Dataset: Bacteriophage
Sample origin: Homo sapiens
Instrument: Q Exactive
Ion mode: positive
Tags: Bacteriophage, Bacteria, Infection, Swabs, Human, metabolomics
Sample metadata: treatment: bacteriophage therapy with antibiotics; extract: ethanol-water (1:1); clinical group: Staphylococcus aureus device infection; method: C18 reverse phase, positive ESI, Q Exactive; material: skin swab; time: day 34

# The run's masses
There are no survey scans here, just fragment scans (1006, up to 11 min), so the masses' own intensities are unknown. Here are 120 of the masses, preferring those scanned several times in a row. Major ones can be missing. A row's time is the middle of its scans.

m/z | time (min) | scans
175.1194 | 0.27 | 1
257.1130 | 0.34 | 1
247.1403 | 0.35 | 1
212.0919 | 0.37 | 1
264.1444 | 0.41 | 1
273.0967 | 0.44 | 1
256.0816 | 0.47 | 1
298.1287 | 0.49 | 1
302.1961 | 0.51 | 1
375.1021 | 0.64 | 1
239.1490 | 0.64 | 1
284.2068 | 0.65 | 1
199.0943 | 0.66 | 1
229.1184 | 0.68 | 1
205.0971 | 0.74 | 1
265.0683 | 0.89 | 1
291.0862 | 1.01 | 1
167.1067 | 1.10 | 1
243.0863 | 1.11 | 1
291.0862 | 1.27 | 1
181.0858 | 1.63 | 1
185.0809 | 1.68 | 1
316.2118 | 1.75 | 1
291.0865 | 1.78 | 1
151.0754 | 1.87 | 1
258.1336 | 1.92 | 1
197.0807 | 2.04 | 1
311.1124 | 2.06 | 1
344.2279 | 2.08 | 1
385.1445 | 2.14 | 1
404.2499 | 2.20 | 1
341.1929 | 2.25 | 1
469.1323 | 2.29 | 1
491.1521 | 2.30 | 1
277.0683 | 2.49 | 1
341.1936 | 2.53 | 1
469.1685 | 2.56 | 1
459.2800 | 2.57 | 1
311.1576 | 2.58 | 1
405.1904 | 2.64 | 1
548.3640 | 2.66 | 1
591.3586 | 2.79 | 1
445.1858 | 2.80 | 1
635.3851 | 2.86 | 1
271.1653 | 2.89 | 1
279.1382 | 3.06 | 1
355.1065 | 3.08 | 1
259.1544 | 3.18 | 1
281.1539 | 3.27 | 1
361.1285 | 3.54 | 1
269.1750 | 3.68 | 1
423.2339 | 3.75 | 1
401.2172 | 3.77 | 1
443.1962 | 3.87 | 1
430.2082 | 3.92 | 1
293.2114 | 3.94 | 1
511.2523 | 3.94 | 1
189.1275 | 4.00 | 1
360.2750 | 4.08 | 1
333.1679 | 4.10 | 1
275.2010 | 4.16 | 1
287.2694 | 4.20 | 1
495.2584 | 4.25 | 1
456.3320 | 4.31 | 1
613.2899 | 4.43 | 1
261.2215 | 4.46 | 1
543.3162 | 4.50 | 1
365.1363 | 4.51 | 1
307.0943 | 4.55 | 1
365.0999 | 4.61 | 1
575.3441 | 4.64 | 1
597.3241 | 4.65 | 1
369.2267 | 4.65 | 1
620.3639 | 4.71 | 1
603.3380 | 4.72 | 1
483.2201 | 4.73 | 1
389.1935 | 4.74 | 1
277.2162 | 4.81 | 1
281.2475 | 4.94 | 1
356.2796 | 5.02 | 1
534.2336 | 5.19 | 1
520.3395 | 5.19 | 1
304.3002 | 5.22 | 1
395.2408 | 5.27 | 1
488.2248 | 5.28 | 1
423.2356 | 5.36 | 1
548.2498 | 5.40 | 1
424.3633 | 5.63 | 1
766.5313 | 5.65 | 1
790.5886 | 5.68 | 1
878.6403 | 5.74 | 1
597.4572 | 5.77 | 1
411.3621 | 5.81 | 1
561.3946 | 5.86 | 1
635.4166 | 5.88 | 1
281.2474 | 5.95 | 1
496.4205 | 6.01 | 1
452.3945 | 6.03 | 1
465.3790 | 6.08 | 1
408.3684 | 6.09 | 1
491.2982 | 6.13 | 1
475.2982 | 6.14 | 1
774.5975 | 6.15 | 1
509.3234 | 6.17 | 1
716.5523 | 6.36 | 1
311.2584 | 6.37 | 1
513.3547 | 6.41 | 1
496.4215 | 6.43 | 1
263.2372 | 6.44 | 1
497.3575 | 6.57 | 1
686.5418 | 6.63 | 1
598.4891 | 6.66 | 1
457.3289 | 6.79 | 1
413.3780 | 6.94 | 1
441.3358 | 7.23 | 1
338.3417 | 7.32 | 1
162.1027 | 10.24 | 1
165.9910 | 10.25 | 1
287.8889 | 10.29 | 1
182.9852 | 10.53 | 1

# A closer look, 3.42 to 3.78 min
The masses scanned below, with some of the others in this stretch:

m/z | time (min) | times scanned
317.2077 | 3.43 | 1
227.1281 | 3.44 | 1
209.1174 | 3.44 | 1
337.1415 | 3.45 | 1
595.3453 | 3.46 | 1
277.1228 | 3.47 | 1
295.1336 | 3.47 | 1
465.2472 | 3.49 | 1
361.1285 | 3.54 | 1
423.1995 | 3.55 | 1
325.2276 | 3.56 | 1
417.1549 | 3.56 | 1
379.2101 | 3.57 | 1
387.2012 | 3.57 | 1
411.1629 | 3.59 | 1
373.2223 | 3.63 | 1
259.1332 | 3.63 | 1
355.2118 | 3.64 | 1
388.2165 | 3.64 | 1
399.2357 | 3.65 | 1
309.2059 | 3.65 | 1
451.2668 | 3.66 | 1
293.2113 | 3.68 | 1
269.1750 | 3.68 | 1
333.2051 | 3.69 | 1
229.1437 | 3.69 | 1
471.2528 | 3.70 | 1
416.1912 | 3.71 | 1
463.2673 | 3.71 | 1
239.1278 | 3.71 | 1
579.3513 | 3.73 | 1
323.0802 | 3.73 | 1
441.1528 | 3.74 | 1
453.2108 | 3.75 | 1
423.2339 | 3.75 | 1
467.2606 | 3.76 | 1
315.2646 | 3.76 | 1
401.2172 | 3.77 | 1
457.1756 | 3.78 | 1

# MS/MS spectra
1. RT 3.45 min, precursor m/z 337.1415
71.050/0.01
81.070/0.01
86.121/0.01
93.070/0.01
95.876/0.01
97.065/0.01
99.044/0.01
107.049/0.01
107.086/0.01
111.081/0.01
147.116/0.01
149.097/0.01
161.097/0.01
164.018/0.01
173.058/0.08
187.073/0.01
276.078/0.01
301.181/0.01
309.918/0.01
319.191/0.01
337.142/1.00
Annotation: Ion formula probably C19H22NaO4+.
Fragment ions:
  337.142 = precursor
  187.073 = C10H12NaO2+ loss of C9H10O2
  173.058 = C9H10NaO2+ loss of C10H12O2
  161.097 = C11H13O+ loss of C8H9NaO3
  149.097 = C10H13O+ loss of C9H9NaO3
  111.081 = C7H11O+
  107.086 = C8H11+
  107.049 = C7H7O+
  99.044 = C5H7O2+
  97.065 = C6H9O+
  93.070 = C7H9+
  81.070 = C6H9+
  71.050 = C4H7O+

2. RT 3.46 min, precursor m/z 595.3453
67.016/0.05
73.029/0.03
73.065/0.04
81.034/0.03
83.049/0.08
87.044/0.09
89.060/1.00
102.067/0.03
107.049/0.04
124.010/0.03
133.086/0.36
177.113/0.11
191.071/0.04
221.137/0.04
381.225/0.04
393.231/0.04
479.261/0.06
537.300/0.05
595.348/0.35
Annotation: Candidate ion formulas, none certain: C30H52NaO10+, score 0.53. The first would be C30H52O10 as [M+Na]+. Under C30H52NaO10+: assigned ions: 479.261 C24H40NaO8+, 191.071 C11H11O3+, 177.113 C8H17O4+, 133.086 C6H13O3+, 89.060 C4H9O2+, 87.044 C4H7O2+, 83.049 C5H7O+, 67.016 C2H4NaO+. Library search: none.

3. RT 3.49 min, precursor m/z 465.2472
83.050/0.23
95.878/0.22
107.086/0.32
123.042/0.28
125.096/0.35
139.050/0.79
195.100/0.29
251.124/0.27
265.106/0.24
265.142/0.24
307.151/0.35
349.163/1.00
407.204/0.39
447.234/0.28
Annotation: Ion formula probably C23H38NaO8+. This scan alone may not settle the call.
Fragment ions:
  447.234 = C23H36NaO7+ loss of H2O
  407.204 = C20H32NaO7+ loss of C3H6O
  349.163 = C17H26NaO6+ loss of C6H12O2
  307.151 = C15H24NaO5+ loss of C8H14O3
  265.142 = C13H22NaO4+
  265.106 = C14H17O5+
  195.100 = C9H16NaO3+
  125.096 = C8H13O+
  123.042 = C5H8NaO2+
  107.086 = C8H11+
  83.050 = C5H7O+

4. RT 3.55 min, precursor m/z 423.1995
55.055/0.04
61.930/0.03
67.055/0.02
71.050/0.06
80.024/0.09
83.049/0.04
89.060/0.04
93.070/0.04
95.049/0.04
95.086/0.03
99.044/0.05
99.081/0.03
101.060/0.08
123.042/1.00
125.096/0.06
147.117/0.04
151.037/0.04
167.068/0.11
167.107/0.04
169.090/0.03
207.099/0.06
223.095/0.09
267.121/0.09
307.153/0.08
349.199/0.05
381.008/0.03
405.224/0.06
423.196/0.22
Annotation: Ion formula probably C20H32NaO8+. This ion alone may not settle the call.
Fragment ions:
  423.196 = precursor
  349.199 = C18H30NaO5+ loss of C2H2O3
  267.121 = C12H20NaO5+ loss of C8H12O3
  223.095 = C10H16NaO4+
  207.099 = C10H16NaO3+
  167.107 = C10H15O2+
  167.068 = C7H12NaO3+
  151.037 = C6H8NaO3+
  125.096 = C8H13O+
  123.042 = C5H8NaO2+
  101.060 = C5H9O2+
  99.044 = C5H7O2+
  95.049 = C6H7O+
  93.070 = C7H9+
  89.060 = C4H9O2+
  71.050 = C4H7O+
  55.055 = C4H7+

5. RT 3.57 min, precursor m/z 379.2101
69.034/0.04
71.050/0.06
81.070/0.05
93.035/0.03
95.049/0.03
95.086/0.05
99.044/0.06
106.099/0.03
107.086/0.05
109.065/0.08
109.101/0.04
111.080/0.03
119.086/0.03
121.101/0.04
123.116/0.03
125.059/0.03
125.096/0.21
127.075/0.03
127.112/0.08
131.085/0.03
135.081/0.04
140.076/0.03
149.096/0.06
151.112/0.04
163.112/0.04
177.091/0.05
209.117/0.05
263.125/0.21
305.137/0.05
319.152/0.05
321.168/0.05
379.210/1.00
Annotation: By mass alone: 163.112 C11H15O+, 151.112 C10H15O+, 149.096 C10H13O+, 135.081 C9H11O+, 131.085 C10H11+, 127.112 C8H15O+, 125.096 C8H13O+, 125.059 C7H9O2+, 121.101 C9H13+, 119.086 C9H11+, 111.080 C7H11O+, 109.101 C8H13+, 109.065 C7H9O+, 107.086 C8H11+, 99.044 C5H7O2+, 95.086 C7H11+, 95.049 C6H7O+, 81.070 C6H9+, 71.050 C4H7O+, 69.034 C4H5O+. No confident formula. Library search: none.

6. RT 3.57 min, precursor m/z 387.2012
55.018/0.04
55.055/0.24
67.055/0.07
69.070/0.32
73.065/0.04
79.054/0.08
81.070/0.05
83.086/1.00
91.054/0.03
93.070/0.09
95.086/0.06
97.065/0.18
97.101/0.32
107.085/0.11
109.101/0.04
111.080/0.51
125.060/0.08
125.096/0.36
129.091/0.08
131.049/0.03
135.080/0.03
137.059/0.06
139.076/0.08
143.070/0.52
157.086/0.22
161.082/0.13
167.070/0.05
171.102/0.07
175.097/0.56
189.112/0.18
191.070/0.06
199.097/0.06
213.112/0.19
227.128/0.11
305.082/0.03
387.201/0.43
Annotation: Ion formula probably C19H31O8+.
Fragment ions:
  387.201 = precursor
  227.128 = C12H19O4+ loss of C7H12O4
  213.112 = C11H17O4+ loss of C8H14O4
  199.097 = C10H15O4+ loss of C9H16O4
  191.070 = C11H11O3+
  189.112 = C9H17O4+ loss of C10H14O4
  175.097 = C8H15O4+
  171.102 = C9H15O3+
  167.070 = C9H11O3+
  161.082 = C7H13O4+
  157.086 = C8H13O3+
  143.070 = C7H11O3+
  139.076 = C8H11O2+
  137.059 = C8H9O2+
  129.091 = C7H13O2+
  125.096 = C8H13O+
  125.060 = C7H9O2+
  111.080 = C7H11O+
  107.085 = C8H11+
  97.101 = C7H13+
  97.065 = C6H9O+
  95.086 = C7H11+
  93.070 = C7H9+
  83.086 = C6H11+
  81.070 = C6H9+
  79.054 = C6H7+
  69.070 = C5H9+
  67.055 = C5H7+
  55.055 = C4H7+

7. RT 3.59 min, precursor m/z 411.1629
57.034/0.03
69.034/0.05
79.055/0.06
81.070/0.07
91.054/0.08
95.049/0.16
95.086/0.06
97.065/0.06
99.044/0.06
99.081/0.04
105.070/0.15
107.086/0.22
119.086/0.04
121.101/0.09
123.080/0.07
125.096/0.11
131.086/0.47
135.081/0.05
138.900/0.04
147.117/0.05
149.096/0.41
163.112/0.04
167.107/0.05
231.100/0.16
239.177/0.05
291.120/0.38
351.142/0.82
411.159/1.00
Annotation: Losses from the precursor: C2H4O2 to 351.142, C6H12O6 to 231.100. By mass alone: 163.112 C11H15O+, 149.096 C10H13O+, 147.117 C11H15+, 135.081 C9H11O+, 131.086 C10H11+, 125.096 C8H13O+, 123.080 C8H11O+, 121.101 C9H13+, 107.086 C8H11+, 105.070 C8H9+, 99.081 C6H11O+, 99.044 C5H7O2+, 97.065 C6H9O+, 95.086 C7H11+, 95.049 C6H7O+, 91.054 C7H7+, 81.070 C6H9+, 79.055 C6H7+, 69.034 C4H5O+. Candidate ion formulas, none certain: C24H27O4S+, score 0.45; C18H28NaO9+, score 0.37. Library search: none.

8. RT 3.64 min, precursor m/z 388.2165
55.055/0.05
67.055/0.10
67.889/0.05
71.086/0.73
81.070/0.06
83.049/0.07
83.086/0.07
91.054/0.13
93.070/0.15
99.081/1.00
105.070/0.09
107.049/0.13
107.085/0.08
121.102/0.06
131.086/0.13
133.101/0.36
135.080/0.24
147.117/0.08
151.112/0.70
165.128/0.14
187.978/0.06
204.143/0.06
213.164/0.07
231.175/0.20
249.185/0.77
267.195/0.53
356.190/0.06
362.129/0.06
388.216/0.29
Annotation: Ion formula probably C19H34NO5S+.
Fragment ions:
  388.216 = precursor
  356.190 = C18H30NO4S+ loss of CH4O
  267.195 = C16H27O3+ loss of C3H7NO2S
  249.185 = C16H25O2+ loss of C3H9NO3S
  231.175 = C16H23O+
  213.164 = C16H21+
  165.128 = C11H17O+
  151.112 = C10H15O+
  147.117 = C11H15+
  135.080 = C9H11O+
  133.101 = C10H13+
  131.086 = C10H11+
  121.102 = C9H13+
  107.085 = C8H11+
  107.049 = C7H7O+
  105.070 = C8H9+
  99.081 = C6H11O+
  93.070 = C7H9+
  91.054 = C7H7+
  83.086 = C6H11+
  83.049 = C5H7O+
  81.070 = C6H9+
  71.086 = C5H11+
  67.055 = C5H7+
  55.055 = C4H7+

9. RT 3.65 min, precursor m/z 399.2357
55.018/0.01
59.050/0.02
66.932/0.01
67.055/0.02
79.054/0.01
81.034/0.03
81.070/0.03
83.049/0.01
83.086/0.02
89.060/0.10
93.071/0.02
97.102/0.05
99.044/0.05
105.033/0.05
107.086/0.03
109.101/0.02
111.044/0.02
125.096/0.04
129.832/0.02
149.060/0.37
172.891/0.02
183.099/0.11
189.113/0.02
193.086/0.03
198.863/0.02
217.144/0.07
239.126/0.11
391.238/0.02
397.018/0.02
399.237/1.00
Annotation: Likely formula C19H36O7 ([M+Na]+, ion C19H36NaO7+).
Fragment ions:
  399.237 = precursor
  239.126 = C11H20NaO4+ loss of C8H16O3
  217.144 = C11H21O4+ loss of C8H15NaO3
  193.086 = C11H13O3+
  183.099 = C8H16NaO3+
  149.060 = C9H9O2+
  125.096 = C8H13O+
  111.044 = C6H7O2+
  109.101 = C8H13+
  107.086 = C8H11+
  105.033 = C7H5O+
  99.044 = C5H7O2+
  97.102 = C7H13+
  93.071 = C7H9+
  89.060 = C4H9O2+
  83.086 = C6H11+
  81.070 = C6H9+
  81.034 = C5H5O+
  67.055 = C5H7+
  59.050 = C3H7O+

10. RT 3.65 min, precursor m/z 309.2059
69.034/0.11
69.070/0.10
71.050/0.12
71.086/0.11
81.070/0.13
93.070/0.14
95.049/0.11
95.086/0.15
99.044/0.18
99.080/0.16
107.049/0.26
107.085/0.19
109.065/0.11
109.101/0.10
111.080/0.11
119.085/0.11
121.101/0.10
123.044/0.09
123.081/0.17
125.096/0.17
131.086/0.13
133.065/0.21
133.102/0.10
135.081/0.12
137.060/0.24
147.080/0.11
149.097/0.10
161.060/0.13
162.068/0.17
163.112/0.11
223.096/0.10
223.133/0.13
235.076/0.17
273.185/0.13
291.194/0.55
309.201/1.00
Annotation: Losses from the precursor: 2 H2O to 273.185. By mass alone: 163.112 C11H15O+, 149.097 C10H13O+, 137.060 C8H9O2+, 135.081 C9H11O+, 133.102 C10H13+, 131.086 C10H11+, 125.096 C8H13O+, 123.081 C8H11O+, 123.044 C7H7O2+, 121.101 C9H13+, 119.085 C9H11+, 111.080 C7H11O+, 109.101 C8H13+, 109.065 C7H9O+, 107.085 C8H11+, 107.049 C7H7O+, 99.080 C6H11O+, 99.044 C5H7O2+, 95.086 C7H11+, 95.049 C6H7O+, 93.070 C7H9+, 81.070 C6H9+, 71.086 C5H11+, 71.050 C4H7O+, 69.070 C5H9+, 69.034 C4H5O+. No confident formula. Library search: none.

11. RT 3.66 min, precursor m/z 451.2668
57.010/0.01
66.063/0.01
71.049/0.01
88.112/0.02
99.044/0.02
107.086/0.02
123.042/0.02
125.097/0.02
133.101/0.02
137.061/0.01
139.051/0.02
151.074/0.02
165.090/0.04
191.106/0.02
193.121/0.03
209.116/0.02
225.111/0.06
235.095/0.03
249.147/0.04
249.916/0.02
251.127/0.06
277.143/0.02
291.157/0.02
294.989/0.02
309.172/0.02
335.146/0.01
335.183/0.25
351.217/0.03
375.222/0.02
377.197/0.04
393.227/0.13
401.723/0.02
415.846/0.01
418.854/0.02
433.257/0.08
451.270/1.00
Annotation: Losses from the precursor: H2O to 433.257. By mass alone: 139.051 C6H7N2O2+, 133.101 C10H13+, 107.086 C8H11+, 99.044 C5H7O2+, 88.112 C5H14N+, 71.049 C4H7O+. Candidate ion formulas, none certain: C21H35N6O5+, score 0.45. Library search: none.

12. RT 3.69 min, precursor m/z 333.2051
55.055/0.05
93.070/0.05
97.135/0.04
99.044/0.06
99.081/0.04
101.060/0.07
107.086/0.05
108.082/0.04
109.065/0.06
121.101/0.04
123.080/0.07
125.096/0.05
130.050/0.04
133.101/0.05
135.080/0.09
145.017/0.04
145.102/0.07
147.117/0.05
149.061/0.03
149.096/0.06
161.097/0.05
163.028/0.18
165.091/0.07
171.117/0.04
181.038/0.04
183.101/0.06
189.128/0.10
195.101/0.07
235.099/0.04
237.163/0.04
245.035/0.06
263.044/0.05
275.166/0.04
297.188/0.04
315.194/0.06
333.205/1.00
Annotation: Ion formula C20H29O4+; adduct and structure open. This scan alone may not settle the call.
Fragment ions:
  333.205 = precursor
  195.101 = C11H15O3+ loss of C9H14O
  189.128 = C13H17O+ loss of C7H12O3
  183.101 = C10H15O3+ loss of C10H14O
  171.117 = C13H15+ loss of C7H14O4
  165.091 = C10H13O2+ loss of C10H16O2
  161.097 = C11H13O+ loss of C9H16O3
  149.096 = C10H13O+ loss of C10H16O3
  147.117 = C11H15+ loss of C9H14O4
  145.102 = C11H13+ loss of C9H16O4
  135.080 = C9H11O+ loss of C11H18O3
  133.101 = C10H13+
  125.096 = C8H13O+
  123.080 = C8H11O+
  121.101 = C9H13+
  109.065 = C7H9O+
  107.086 = C8H11+
  101.060 = C5H9O2+
  99.081 = C6H11O+
  99.044 = C5H7O2+
  93.070 = C7H9+
  55.055 = C4H7+

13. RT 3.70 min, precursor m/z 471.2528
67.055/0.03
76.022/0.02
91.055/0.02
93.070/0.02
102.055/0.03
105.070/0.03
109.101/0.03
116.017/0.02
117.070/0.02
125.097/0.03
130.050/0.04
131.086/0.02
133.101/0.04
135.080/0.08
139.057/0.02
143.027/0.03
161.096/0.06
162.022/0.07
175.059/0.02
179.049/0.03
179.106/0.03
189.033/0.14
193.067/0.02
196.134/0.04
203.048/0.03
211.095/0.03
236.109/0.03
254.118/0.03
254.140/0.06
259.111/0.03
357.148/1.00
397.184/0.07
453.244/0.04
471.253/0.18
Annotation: Candidate ion formulas, none certain: C23H39N2O6S+, score 0.83. Under C23H39N2O6S+: assigned product ions: 357.148 C16H25N2O5S+, 254.140 C13H20NO4+, 162.022 C5H8NO3S+, 161.096 C11H13O+, 135.080 C9H11O+, 130.050 C5H8NO3+. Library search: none.

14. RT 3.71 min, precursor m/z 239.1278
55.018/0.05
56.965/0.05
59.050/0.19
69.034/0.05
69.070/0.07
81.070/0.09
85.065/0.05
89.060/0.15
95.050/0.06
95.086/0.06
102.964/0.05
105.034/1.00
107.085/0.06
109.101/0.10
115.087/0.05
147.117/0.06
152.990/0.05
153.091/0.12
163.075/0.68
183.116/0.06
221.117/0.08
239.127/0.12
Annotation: Ion formula C13H19O4+; adduct and structure open. Likely class: Benzene and substituted derivatives. This scan alone may not settle the call.
Fragment ions:
  239.127 = precursor
  221.117 = C13H17O3+ loss of H2O
  163.075 = C10H11O2+ loss of C3H8O2
  153.091 = C9H13O2+ loss of C4H6O2
  147.117 = C11H15+ loss of C2H4O4
  109.101 = C8H13+ loss of C5H6O4
  107.085 = C8H11+ loss of C5H8O4
  105.034 = C7H5O+ loss of C6H14O3
  95.086 = C7H11+ loss of C6H8O4
  95.050 = C6H7O+ loss of C7H12O3
  89.060 = C4H9O2+ loss of C9H10O2
  85.065 = C5H9O+ loss of C8H10O3
  81.070 = C6H9+ loss of C7H10O4
  69.070 = C5H9+ loss of C8H10O4
  69.034 = C4H5O+ loss of C9H14O3
  59.050 = C3H7O+ loss of C10H12O3
  55.018 = C3H3O+ loss of C10H16O3

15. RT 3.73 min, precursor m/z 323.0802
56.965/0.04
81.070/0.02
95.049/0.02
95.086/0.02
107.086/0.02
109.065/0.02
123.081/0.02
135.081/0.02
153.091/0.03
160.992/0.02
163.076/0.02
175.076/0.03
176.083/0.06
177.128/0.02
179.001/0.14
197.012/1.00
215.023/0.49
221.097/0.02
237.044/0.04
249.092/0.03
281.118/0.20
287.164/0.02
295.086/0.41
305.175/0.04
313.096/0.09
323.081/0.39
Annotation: Reads as metal adduct ion.

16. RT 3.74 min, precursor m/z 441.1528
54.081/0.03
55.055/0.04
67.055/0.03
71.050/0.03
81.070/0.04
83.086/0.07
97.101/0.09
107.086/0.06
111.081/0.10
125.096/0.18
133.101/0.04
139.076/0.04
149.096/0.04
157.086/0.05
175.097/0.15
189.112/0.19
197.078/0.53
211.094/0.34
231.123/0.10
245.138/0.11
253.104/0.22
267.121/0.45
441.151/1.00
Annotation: Likely formula C22H26O8 ([M+Na]+, ion C22H26NaO8+).
Fragment ions:
  441.151 = precursor
  267.121 = C12H20NaO5+ loss of C10H6O3
  253.104 = C11H18NaO5+ loss of C11H8O3
  245.138 = C12H21O5+ loss of C10H5NaO3
  231.123 = C11H19O5+
  211.094 = C9H16NaO4+
  197.078 = C8H14NaO4+
  189.112 = C9H17O4+
  175.097 = C8H15O4+
  157.086 = C8H13O3+
  149.096 = C10H13O+
  139.076 = C8H11O2+
  133.101 = C10H13+
  125.096 = C8H13O+
  111.081 = C7H11O+
  107.086 = C8H11+
  97.101 = C7H13+
  83.086 = C6H11+
  81.070 = C6H9+
  71.050 = C4H7O+
  67.055 = C5H7+
  55.055 = C4H7+

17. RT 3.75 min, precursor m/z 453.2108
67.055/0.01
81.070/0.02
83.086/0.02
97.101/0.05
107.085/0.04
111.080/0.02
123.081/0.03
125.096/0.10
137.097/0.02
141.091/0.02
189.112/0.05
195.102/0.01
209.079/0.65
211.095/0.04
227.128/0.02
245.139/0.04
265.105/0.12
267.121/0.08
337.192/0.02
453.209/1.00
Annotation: Likely formula C21H34O9 ([M+Na]+, ion C21H34NaO9+).
Fragment ions:
  453.209 = precursor
  267.121 = C12H20NaO5+ loss of C9H14O4
  265.105 = C12H18NaO5+ loss of C9H16O4
  245.139 = C12H21O5+
  211.095 = C9H16NaO4+
  209.079 = C9H14NaO4+
  189.112 = C9H17O4+
  125.096 = C8H13O+
  123.081 = C8H11O+
  107.085 = C8H11+
  97.101 = C7H13+

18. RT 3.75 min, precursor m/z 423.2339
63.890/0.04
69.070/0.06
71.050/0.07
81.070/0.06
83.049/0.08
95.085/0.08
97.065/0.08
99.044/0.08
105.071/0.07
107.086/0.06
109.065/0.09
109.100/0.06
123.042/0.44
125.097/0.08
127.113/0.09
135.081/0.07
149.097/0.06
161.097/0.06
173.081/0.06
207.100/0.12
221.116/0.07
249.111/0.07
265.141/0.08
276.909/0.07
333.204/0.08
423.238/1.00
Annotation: Ion formula probably C21H36NaO7+. This scan alone may not settle the call.
Fragment ions:
  423.238 = precursor
  333.204 = C18H30NaO4+ loss of C3H6O3
  265.141 = C13H22NaO4+ loss of C8H14O3
  249.111 = C12H18NaO4+ loss of C9H18O3
  207.100 = C10H16NaO3+
  173.081 = C8H13O4+
  161.097 = C11H13O+
  149.097 = C10H13O+
  135.081 = C9H11O+
  127.113 = C8H15O+
  125.097 = C8H13O+
  123.042 = C5H8NaO2+
  109.100 = C8H13+
  109.065 = C7H9O+
  107.086 = C8H11+
  105.071 = C8H9+
  99.044 = C5H7O2+
  97.065 = C6H9O+
  95.085 = C7H11+
  83.049 = C5H7O+
  81.070 = C6H9+
  71.050 = C4H7O+
  69.070 = C5H9+

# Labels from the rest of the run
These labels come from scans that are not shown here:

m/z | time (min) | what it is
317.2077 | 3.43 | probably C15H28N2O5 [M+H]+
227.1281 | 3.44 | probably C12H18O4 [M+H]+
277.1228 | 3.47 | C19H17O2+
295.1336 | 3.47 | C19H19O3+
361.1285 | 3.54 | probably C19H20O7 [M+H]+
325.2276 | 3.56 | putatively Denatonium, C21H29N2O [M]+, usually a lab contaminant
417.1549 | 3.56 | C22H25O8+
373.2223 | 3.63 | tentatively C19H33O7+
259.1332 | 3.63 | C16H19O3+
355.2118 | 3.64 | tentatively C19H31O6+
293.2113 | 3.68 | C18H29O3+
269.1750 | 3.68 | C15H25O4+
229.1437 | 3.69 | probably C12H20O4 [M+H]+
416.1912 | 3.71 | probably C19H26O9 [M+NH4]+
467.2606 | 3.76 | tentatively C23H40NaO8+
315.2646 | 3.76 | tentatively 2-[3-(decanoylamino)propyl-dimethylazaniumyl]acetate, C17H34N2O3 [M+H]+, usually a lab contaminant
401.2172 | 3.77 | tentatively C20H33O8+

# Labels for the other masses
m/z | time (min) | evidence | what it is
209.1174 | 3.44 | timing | probably [M+H-H2O]+ of the molecule that gives 227.1281 (C12H18O4)
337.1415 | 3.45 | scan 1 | tentatively C19H22NaO4+
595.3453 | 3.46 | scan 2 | no label
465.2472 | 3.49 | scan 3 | tentatively C23H38NaO8+
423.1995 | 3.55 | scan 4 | tentatively C20H32NaO8+
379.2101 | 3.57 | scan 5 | no label
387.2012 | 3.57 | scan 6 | tentatively C19H31O8+
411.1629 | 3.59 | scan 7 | no label
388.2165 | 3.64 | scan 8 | tentatively C19H34NO5S+
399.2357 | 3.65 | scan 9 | probably C19H36O7 [M+Na]+
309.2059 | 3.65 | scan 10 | no label
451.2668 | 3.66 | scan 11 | no label
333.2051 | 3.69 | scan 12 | probably C20H29O4+
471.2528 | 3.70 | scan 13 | no label
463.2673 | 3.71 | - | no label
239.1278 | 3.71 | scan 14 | probably C13H19O4+
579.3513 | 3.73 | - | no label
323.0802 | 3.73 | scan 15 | probably a metal adduct ion
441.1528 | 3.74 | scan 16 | probably C22H26O8 [M+Na]+
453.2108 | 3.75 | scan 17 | probably C21H34O9 [M+Na]+
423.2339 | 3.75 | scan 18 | tentatively C21H36NaO7+
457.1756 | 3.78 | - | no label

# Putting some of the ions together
- At 3.44 min, 2 masses probably come from one molecule, C12H18O4: 227.1281 [M+H]+ and 209.1174 [M+H-H2O]+.